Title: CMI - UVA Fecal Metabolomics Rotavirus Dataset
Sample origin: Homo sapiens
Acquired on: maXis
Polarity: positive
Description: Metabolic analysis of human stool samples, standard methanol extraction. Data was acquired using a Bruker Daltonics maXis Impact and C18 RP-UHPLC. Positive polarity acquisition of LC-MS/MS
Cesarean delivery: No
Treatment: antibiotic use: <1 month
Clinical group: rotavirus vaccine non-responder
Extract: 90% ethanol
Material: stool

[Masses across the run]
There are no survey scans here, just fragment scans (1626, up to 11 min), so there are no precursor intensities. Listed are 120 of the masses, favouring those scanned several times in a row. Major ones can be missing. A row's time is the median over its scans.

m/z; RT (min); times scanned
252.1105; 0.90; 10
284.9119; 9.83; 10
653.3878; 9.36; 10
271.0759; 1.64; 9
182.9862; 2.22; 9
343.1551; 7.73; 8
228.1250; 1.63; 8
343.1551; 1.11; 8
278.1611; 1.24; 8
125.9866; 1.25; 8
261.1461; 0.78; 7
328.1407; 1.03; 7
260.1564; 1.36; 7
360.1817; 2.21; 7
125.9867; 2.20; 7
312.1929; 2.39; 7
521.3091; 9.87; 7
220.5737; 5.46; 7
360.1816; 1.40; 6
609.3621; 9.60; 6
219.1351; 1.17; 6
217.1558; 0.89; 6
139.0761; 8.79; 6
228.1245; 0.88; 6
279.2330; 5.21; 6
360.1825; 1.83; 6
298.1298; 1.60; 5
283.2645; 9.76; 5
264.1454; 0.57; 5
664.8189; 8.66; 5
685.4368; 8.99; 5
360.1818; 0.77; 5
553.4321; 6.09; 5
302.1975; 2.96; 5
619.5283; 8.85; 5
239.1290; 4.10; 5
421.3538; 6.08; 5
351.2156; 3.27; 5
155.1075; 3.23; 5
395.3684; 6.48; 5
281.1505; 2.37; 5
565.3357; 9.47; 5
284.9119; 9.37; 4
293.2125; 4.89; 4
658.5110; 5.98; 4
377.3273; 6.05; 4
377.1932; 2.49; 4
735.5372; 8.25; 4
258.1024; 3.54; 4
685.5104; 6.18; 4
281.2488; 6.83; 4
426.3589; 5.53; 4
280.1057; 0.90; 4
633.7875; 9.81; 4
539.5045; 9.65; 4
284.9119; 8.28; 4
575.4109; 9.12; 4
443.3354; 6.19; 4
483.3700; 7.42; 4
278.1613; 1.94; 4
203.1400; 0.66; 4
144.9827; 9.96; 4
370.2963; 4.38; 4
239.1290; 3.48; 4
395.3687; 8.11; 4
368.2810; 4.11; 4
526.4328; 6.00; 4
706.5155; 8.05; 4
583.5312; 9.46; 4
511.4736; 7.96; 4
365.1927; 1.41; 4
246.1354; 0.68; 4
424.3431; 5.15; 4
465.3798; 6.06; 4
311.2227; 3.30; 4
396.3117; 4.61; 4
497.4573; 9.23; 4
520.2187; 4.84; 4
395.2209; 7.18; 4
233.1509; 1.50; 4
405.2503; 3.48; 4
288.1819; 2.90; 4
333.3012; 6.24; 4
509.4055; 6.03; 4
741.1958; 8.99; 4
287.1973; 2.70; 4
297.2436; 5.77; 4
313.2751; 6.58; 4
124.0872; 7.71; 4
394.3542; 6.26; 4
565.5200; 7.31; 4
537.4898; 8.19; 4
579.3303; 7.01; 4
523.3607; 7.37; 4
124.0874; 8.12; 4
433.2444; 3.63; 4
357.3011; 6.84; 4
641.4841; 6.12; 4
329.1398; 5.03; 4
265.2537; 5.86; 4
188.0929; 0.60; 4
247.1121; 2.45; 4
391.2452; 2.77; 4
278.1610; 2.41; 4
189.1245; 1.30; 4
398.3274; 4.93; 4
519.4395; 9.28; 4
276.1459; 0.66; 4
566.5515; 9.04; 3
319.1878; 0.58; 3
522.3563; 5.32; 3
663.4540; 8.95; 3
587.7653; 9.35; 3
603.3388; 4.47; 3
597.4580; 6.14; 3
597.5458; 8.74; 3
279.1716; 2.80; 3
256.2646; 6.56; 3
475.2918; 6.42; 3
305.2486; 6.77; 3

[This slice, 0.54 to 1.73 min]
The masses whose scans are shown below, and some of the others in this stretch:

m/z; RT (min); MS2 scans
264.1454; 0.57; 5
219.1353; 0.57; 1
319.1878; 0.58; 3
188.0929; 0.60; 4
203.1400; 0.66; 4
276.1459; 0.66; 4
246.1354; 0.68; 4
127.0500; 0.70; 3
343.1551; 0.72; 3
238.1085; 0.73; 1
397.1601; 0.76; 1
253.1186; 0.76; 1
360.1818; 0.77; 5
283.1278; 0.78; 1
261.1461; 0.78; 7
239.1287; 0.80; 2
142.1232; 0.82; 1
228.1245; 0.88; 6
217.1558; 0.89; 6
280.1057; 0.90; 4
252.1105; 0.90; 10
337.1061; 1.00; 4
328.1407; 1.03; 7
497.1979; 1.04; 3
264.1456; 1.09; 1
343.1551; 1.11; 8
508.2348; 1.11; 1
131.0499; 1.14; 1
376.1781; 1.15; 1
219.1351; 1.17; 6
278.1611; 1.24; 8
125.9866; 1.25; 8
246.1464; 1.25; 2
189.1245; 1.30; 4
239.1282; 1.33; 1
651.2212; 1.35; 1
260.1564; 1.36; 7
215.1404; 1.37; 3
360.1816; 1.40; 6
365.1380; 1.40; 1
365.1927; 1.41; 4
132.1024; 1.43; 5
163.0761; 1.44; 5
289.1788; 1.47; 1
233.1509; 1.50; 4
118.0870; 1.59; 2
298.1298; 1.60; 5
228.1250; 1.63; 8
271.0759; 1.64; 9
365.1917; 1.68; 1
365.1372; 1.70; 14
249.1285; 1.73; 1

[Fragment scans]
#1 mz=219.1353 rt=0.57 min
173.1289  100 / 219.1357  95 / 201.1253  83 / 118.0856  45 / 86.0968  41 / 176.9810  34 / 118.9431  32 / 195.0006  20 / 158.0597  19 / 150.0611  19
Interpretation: Likely formula C9H18N2O4 ([M+H]+, ion C9H19N2O4+).

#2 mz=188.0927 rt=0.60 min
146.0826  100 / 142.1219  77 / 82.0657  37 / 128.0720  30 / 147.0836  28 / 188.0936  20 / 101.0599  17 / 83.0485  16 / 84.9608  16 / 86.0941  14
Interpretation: Ion formula C8H14NO4+; adduct and structure open. This scan alone may not settle the call.

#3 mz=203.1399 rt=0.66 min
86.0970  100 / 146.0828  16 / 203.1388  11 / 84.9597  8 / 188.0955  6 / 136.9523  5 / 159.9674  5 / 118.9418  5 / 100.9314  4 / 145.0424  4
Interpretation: Likely formula C9H18N2O3 ([M+H]+, ion C9H19N2O3+). Likely class: Carboxylic acids and derivatives.
Structure candidates for C9H18N2O3 [M+H]+, most likely first: Leu-ala, CC(C)CC(N)C(=O)NC(C)C(=O)O: 0.32 | Ala-Ile, CCC(C)C(NC(=O)C(C)N)C(=O)O: 0.06 | Ala-Leu, CC(C)CC(NC(=O)C(C)N)C(=O)O: 0.04 | other: 0.58
Fragment ions: m/z 86.0970 C5H12N+ (loss of C4H7NO3) | m/z 203.1388 precursor

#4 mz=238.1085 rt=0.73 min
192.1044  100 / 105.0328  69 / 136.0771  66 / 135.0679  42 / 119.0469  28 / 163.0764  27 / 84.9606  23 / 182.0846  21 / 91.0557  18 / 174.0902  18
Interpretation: Likely formula C12H15NO4 ([M+H]+, ion C12H16NO4+).

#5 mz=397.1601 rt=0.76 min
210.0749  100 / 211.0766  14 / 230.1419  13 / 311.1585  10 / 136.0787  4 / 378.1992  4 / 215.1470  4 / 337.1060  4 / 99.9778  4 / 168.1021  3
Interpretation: Ranked ion formulas (unconfirmed): C16H26N2NaO8+, score 0.14.

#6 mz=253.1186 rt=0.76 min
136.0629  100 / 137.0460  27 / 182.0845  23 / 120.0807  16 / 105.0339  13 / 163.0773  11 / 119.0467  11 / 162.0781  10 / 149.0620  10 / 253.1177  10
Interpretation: Tentative composition C12H17N2O4+. This scan alone may not settle the call.
Fragment ions: m/z 105.0339 C7H5O+ (loss of C5H12N2O3) | m/z 120.0807 C8H10N+ (loss of C4H7NO4) | m/z 136.0629 C7H8N2O+• | m/z 182.0845 C12H10N2+• | m/z 253.1177 precursor

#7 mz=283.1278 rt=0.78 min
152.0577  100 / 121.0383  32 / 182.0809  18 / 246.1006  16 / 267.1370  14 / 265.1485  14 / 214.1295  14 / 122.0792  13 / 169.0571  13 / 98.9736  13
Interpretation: Likely formula C11H20N2O5 ([M+Na]+, ion C11H20N2NaO5+). Likely class: Carboxylic acids and derivatives. This ion alone may not settle the call.
Fragment ions: m/z 121.0383 C4H6N2NaO+ (loss of C7H14O4) | m/z 152.0577 C7H8N2O2+• | m/z 182.0809 C9H12NO3+

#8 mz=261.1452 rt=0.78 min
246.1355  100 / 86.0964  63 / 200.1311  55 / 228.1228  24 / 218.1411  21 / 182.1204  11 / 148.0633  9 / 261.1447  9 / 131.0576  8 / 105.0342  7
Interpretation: Elutes with scan 7, and together they fit one molecule, C11H20N2O5, as [M+Na]+ there and [M+H]+ here. That would make the ion C11H21N2O5+.

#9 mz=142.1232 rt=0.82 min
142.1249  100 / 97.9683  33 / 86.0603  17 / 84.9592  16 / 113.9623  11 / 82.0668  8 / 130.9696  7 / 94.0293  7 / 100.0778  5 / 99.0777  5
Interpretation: Losses from the precursor: C4H8 to 86.0603. Low-mass fragments fit 86.0603 C4H8NO+.

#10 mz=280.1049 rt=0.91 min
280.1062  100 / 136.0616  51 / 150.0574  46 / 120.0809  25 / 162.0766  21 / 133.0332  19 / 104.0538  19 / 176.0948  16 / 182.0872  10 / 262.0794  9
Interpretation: Tentative composition C11H14N5O4+.

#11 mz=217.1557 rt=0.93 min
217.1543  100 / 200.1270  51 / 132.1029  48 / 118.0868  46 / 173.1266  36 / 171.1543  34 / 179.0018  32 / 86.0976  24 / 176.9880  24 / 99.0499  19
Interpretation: Likely formula C10H20N2O3 ([M+H]+, ion C10H21N2O3+).

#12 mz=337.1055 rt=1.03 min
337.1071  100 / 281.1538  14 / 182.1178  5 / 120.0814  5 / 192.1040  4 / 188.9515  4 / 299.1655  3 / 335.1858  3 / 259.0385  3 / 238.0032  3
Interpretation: Low-mass fragments fit 120.0814 C8H10N+. Commonly read as 120.0814 (phenylalanine immonium), though other structures fit.

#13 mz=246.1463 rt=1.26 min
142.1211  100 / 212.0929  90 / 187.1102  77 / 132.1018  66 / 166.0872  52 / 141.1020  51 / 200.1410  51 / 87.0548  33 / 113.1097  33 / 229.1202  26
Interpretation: Likely formula C10H19N3O4 ([M+H]+, ion C10H20N3O4+).

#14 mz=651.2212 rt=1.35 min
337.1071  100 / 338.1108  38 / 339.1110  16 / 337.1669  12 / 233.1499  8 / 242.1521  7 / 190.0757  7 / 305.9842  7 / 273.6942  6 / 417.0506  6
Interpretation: Tentative composition C36H36NaO10+. This ion alone may not settle the call.
Fragment ions: m/z 337.1669 C18H25O6+

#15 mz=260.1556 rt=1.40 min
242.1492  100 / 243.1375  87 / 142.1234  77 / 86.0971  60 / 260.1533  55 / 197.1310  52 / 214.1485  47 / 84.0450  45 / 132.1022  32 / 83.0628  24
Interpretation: Losses from the precursor: CH2O2 to 214.1485.

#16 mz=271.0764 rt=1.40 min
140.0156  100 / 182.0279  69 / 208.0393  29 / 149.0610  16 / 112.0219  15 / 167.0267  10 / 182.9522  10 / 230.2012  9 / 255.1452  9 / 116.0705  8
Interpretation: Tentative composition C11H15N2O4S+. This scan alone may not settle the call.

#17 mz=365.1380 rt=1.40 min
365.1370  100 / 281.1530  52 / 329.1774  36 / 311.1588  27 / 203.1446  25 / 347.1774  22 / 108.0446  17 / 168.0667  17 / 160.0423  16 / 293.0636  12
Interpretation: Low-mass fragments fit 168.0667 C8H10NO3+.

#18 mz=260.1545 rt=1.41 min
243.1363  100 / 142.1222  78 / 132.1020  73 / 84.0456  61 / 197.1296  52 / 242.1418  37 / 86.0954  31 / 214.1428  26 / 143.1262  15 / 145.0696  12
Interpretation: No annotation.

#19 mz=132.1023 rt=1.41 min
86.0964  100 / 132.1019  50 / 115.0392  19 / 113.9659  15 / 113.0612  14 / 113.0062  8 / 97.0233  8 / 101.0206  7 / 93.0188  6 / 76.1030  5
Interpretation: [M+H]+ of C6H13NO2; a weak lead is Leucine, CC(C)CC(N)C(=O)O or something close to it. Likely class: Carboxylic acids and derivatives. This scan alone may not settle the call.
Fragment ions: m/z 86.0964 C5H12N+ (loss of CH2O2) | m/z 132.1019 precursor

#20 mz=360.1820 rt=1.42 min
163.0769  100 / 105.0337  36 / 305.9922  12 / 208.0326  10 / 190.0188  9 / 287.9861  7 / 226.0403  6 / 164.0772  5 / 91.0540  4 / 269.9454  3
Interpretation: Ion formula C20H26NO5+; adduct and structure open. This scan alone may not settle the call.

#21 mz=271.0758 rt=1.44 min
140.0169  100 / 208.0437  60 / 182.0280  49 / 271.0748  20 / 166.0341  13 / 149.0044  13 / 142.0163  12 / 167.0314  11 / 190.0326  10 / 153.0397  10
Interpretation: Likely formula C11H14N2O4S ([M+H]+, ion C11H15N2O4S+).
Structure candidates for C11H14N2O4S [M+H]+, most likely first: 3-(Cystein-S-yl)paracetamol, CC(=O)Nc1ccc(O)c(SCC(N)C(=O)O)c1: 0.26 | CC(=O)Nc1ccc(SCC(N)C(=O)O)cc1O (in silico): 0.08 | CC(=O)Nc1ccc(O)cc1SCC(N)C(=O)O: 0.04 | other: 0.62
Fragment ions: m/z 140.0169 C6H6NOS+ (loss of C5H9NO3) | m/z 182.0280 C8H8NO2S+ (loss of C3H7NO2) | m/z 190.0326 C10H8NOS+ | m/z 208.0437 C10H10NO2S+ (loss of CH5NO2) | m/z 271.0748 precursor

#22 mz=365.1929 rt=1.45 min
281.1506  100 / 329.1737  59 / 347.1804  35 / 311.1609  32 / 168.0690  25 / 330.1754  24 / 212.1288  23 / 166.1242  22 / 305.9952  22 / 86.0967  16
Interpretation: Tentative composition C15H29N2O8+. This scan alone may not settle the call.
Fragment ions: m/z 86.0967 C5H12N+ | m/z 168.0690 C11H8N2+• | m/z 212.1288 C11H18NO3+ (loss of C4H11NO5) | m/z 281.1506 C14H21N2O4+ | m/z 311.1609 C15H23N2O5+ (loss of 3 H2O) | m/z 347.1804 C15H27N2O7+ (loss of H2O)

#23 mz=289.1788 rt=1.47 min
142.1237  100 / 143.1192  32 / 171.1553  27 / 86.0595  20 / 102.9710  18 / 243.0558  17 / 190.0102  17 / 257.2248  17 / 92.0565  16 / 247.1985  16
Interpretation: Losses from the precursor: C6H10O4 to 143.1192. Low-mass fragments fit 142.1237 C8H16NO+, 86.0595 C4H8NO+.

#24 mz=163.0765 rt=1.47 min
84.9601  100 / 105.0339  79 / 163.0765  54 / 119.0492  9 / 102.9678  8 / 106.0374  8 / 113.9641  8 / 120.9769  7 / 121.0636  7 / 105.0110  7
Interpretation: Ion formula C10H11O2+; adduct and structure open. May be an in-source fragment.

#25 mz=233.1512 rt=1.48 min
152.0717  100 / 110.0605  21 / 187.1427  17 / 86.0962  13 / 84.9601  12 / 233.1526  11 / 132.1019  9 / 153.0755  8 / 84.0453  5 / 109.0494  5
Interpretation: Likely formula C10H20N2O4 ([M+H]+, ion C10H21N2O4+).
Fragment ions: m/z 84.0453 C4H6NO+ (loss of C6H15NO3) | m/z 86.0962 C5H12N+ (loss of C5H9NO4) | m/z 109.0494 C3H9O4+ (loss of C7H12N2) | m/z 110.0605 C6H8NO+ | m/z 132.1019 C6H14NO2+ (loss of C4H7NO2) | m/z 152.0717 C8H10NO2+ | m/z 233.1526 precursor

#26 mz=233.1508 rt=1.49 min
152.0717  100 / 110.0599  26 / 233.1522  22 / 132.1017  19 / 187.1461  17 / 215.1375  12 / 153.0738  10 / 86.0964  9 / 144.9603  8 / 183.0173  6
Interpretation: Likely formula C10H20N2O4 ([M+H]+, ion C10H21N2O4+). Likely class: Carboxylic acids and derivatives.
Fragment ions: m/z 86.0964 C5H12N+ (loss of C5H9NO4) | m/z 110.0599 C6H8NO+ | m/z 132.1017 C6H14NO2+ (loss of C4H7NO2) | m/z 152.0717 C8H10NO2+ | m/z 233.1522 precursor

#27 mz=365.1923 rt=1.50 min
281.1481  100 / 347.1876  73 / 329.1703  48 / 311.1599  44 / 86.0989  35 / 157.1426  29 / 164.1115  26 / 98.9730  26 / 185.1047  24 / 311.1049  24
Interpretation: Tentative composition C15H29N2O8+. This scan alone may not settle the call.

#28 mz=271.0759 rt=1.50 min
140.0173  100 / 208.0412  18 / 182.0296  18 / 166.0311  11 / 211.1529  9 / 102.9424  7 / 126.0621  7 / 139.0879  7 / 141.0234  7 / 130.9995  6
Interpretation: Likely formula C11H14N2O4S ([M+H]+, ion C11H15N2O4S+).
Structure candidates for C11H14N2O4S [M+H]+, most likely first: 3-(Cystein-S-yl)paracetamol, CC(=O)Nc1ccc(O)c(SCC(N)C(=O)O)c1: 0.23 | CC(=O)Nc1ccc(SCC(N)C(=O)O)cc1O (in silico): 0.11 | other: 0.66
Fragment ions: m/z 139.0879 C7H11N2O+ (loss of C4H4O3S) | m/z 140.0173 C6H6NOS+ (loss of C5H9NO3)

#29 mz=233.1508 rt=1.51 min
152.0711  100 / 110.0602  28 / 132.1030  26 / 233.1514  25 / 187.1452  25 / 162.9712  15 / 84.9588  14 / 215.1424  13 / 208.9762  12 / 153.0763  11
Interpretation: Likely formula C10H20N2O4 ([M+H]+, ion C10H21N2O4+). Likely class: Carboxylic acids and derivatives.
Fragment ions: m/z 110.0602 C6H8NO+ | m/z 132.1030 C6H14NO2+ (loss of C4H7NO2) | m/z 152.0711 C8H10NO2+ | m/z 187.1452 C9H19N2O2+ (loss of CH2O2) | m/z 233.1514 precursor

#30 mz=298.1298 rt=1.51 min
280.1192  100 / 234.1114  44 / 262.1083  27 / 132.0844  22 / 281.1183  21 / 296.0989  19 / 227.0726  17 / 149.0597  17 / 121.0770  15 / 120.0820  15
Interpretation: Tentative composition C14H20NO6+.
Fragment ions: m/z 120.0820 C8H10N+ (loss of C6H10O6) | m/z 149.0597 C9H9O2+ (loss of C5H11NO4) | m/z 262.1083 C14H16NO4+ (loss of 2 H2O) | m/z 280.1192 C14H18NO5+ (loss of H2O)

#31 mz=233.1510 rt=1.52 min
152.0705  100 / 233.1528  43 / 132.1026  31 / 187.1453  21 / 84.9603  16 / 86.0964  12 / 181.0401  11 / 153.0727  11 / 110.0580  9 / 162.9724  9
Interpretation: Likely formula C10H20N2O4 ([M+H]+, ion C10H21N2O4+).
Fragment ions: m/z 86.0964 C5H12N+ (loss of C5H9NO4) | m/z 132.1026 C6H14NO2+ (loss of C4H7NO2) | m/z 152.0705 C8H10NO2+ | m/z 187.1453 C9H19N2O2+ (loss of CH2O2) | m/z 233.1528 precursor

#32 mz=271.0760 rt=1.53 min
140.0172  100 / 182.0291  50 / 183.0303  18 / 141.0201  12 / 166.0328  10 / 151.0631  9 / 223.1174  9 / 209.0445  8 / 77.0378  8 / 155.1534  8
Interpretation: Likely formula C11H14N2O4S ([M+H]+, ion C11H15N2O4S+).
Structure candidates for C11H14N2O4S [M+H]+, most likely first: 3-(Cystein-S-yl)paracetamol, CC(=O)Nc1ccc(O)c(SCC(N)C(=O)O)c1: 0.38 | CC(=O)Nc1ccc(O)cc1SCC(N)C(=O)O: 0.09 | CC(=O)Nc1ccc(SCC(N)C(=O)O)cc1O (in silico): 0.04 | other: 0.49
Fragment ions: m/z 77.0378 C6H5+ (loss of C5H10N2O4S) | m/z 140.0172 C6H6NOS+ (loss of C5H9NO3) | m/z 166.0328 C8H8NOS+ (loss of C3H7NO3)

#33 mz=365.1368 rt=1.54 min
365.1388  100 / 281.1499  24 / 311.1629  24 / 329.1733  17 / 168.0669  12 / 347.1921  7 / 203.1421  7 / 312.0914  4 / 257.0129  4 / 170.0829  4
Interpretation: Low-mass fragments fit 168.0669 C8H10NO3+.

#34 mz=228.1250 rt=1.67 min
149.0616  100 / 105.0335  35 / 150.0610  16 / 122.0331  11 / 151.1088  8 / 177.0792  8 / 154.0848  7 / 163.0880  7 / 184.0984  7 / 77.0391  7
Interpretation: Ion formula C11H18NO4+; adduct and structure open. This scan alone may not settle the call. Some main peaks are unassigned, so the spectrum may be mixed.

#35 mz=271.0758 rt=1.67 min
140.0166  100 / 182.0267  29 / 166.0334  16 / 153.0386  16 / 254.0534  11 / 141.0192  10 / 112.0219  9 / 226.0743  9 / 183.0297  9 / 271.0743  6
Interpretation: Likely formula C11H14N2O4S ([M+H]+, ion C11H15N2O4S+).
Structure candidates for C11H14N2O4S [M+H]+, most likely first: 3-(Cystein-S-yl)paracetamol, CC(=O)Nc1ccc(O)c(SCC(N)C(=O)O)c1: 0.21 | CC(=O)Nc1ccc(SCC(N)C(=O)O)cc1O (in silico): 0.05 | CC(=O)Nc1ccc(O)cc1SCC(N)C(=O)O: 0.04 | other: 0.70
Fragment ions: m/z 112.0219 C5H6NS+ (loss of C6H9NO4) | m/z 140.0166 C6H6NOS+ (loss of C5H9NO3) | m/z 166.0334 C8H8NOS+ (loss of C3H7NO3) | m/z 182.0267 C8H8NO2S+ (loss of C3H7NO2) | m/z 271.0743 precursor

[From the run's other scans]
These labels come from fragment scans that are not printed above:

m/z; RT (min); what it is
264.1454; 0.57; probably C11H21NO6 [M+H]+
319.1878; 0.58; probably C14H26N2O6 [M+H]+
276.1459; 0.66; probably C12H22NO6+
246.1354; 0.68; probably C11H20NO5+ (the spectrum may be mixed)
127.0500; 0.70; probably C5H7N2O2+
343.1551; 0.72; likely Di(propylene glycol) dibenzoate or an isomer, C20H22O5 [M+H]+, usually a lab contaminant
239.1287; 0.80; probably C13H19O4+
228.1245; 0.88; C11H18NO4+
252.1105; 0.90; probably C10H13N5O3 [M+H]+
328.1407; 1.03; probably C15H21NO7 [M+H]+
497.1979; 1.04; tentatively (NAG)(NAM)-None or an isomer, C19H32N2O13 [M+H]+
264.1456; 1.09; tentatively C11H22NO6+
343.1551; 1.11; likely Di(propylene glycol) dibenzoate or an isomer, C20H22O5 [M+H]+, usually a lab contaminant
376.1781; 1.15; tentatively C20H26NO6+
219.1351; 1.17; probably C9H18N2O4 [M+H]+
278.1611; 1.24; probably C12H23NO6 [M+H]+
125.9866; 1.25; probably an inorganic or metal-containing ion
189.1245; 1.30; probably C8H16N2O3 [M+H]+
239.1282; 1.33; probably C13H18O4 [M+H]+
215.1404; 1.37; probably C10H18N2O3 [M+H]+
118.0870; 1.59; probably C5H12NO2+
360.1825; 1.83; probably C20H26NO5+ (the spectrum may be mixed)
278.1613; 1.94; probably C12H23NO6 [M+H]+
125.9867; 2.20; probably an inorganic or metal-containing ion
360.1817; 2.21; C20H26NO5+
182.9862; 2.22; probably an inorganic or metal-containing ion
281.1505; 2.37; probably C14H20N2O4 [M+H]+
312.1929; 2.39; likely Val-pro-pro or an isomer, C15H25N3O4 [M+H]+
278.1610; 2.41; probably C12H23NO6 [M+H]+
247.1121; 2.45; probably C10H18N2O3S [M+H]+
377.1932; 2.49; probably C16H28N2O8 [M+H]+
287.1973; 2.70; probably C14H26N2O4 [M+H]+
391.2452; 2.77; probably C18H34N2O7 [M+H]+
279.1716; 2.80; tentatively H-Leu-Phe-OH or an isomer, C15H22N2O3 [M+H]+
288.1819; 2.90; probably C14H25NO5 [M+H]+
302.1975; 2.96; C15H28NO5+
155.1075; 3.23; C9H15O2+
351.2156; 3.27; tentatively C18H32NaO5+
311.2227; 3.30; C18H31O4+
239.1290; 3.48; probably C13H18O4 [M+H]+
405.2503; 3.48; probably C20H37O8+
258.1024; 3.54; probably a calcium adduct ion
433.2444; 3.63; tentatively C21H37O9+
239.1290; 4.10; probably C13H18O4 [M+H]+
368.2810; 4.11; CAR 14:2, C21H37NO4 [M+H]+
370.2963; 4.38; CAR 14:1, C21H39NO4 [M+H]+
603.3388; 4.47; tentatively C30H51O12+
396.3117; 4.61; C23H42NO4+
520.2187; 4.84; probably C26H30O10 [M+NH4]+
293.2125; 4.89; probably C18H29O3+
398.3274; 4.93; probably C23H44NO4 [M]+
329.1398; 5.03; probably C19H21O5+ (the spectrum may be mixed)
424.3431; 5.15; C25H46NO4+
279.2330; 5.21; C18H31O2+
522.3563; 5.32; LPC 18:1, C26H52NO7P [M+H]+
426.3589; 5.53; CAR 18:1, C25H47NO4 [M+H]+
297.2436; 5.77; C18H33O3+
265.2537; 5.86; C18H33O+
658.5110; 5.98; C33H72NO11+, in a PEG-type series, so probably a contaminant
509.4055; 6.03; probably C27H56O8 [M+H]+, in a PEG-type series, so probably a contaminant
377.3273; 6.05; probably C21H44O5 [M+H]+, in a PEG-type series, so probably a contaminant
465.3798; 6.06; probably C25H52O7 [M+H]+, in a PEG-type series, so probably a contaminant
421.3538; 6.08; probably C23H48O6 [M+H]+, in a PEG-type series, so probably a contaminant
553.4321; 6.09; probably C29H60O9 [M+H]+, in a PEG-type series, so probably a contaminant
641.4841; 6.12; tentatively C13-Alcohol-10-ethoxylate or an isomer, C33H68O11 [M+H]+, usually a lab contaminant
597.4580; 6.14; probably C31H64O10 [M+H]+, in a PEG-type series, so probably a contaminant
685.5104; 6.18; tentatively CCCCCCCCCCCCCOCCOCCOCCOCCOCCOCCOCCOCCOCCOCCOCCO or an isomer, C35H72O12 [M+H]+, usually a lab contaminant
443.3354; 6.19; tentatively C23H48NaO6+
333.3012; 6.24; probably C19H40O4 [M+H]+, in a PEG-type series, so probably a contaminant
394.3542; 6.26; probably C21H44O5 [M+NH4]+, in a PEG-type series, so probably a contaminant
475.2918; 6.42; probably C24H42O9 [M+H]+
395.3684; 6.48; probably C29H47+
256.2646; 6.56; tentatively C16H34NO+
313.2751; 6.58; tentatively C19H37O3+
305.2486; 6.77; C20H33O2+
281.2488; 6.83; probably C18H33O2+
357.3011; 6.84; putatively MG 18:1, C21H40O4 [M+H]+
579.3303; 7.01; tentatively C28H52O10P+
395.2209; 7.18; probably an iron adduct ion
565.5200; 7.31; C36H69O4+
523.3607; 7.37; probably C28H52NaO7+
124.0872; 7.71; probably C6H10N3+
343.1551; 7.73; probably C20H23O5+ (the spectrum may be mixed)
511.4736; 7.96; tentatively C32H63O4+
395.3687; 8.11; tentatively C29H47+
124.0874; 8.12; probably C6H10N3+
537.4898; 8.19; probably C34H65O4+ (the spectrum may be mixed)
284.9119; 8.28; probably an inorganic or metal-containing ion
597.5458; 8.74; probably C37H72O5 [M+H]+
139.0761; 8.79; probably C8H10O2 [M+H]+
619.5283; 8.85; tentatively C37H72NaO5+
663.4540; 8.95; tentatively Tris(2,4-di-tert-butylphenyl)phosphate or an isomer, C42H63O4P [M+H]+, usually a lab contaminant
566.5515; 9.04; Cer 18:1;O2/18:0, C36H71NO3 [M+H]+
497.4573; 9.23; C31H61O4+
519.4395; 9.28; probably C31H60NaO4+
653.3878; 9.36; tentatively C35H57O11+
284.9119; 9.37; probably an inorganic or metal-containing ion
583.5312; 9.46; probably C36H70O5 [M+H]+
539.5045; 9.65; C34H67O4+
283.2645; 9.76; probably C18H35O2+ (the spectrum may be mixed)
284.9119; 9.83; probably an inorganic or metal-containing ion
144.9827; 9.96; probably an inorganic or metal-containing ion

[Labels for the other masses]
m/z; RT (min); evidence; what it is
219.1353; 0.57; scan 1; probably C9H18N2O4 [M+H]+
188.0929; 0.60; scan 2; probably C8H14NO4+
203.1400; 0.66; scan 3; probably C9H18N2O3 [M+H]+
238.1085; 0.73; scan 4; probably C12H15NO4 [M+H]+
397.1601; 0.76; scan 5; unknown
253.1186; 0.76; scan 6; tentatively C12H17N2O4+
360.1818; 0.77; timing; probably [M+NH4]+ of the molecule that gives 343.1551 (likely Di(propylene glycol) dibenzoate or an isomer), usually a lab contaminant
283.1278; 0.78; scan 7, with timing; probably [M+Na]+ of the molecule that gives 261.1461 (C11H20N2O5)
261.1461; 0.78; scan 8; probably C11H20N2O5 [M+H]+
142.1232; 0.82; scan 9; unknown
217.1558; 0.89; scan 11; probably C10H20N2O3 [M+H]+
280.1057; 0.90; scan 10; tentatively C11H14N5O4+
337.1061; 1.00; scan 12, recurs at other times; unknown (perhaps background, or a peak's tail)
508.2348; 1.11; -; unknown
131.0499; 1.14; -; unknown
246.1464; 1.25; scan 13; probably C10H19N3O4 [M+H]+
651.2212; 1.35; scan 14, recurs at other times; tentatively C36H36NaO10+ (perhaps background, or a peak's tail)
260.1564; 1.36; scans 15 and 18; unknown
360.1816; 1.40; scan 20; probably C20H26NO5+
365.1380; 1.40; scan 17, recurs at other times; unknown (perhaps background, or a peak's tail)
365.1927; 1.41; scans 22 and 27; tentatively C15H29N2O8+
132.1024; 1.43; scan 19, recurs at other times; tentatively Leucine or an isomer, C6H13NO2 [M+H]+ (perhaps background, or a peak's tail)
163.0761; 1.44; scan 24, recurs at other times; probably C10H11O2+ (perhaps background, or a peak's tail)
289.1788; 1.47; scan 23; unknown
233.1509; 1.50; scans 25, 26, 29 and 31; probably C10H20N2O4 [M+H]+
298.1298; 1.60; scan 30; tentatively C14H20NO6+
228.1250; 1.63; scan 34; probably C11H18NO4+ (the spectrum may be mixed)
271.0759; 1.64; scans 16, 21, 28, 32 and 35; probably C11H14N2O4S [M+H]+
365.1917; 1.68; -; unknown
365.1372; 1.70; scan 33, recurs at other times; unknown (perhaps background, or a peak's tail)
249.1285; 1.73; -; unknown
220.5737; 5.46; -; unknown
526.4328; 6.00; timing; probably [M+NH4]+ of the molecule that gives 509.4055 (C27H56O8), in a PEG-type series, so probably a contaminant
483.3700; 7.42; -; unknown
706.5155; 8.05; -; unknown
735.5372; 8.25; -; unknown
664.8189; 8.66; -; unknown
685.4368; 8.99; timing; probably [M+Na]+ of the molecule that gives 663.4540 (tentatively Tris(2,4-di-tert-butylphenyl)phosphate or an isomer), usually a lab contaminant
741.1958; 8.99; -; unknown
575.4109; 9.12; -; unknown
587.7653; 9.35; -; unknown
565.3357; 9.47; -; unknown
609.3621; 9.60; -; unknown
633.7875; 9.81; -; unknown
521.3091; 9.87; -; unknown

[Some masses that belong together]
- At 0.72 min, 2 masses probably come from one molecule, likely Di(propylene glycol) dibenzoate or an isomer (C20H22O5), usually a lab contaminant: 343.1551 [M+H]+ and 360.1818 [M+NH4]+.
- At 0.78 min, 2 masses probably come from one molecule, C11H20N2O5: 261.1461 [M+H]+ and 283.1278 [M+Na]+.
- At 6.03 min, 2 masses probably come from one molecule, C27H56O8, in a PEG-type series, so probably a contaminant: 509.4055 [M+H]+ and 526.4328 [M+NH4]+.
- At 8.95 min, 2 masses probably come from one molecule, tentatively Tris(2,4-di-tert-butylphenyl)phosphate or an isomer (C42H63O4P), usually a lab contaminant: 663.4540 [M+H]+ and 685.4368 [M+Na]+.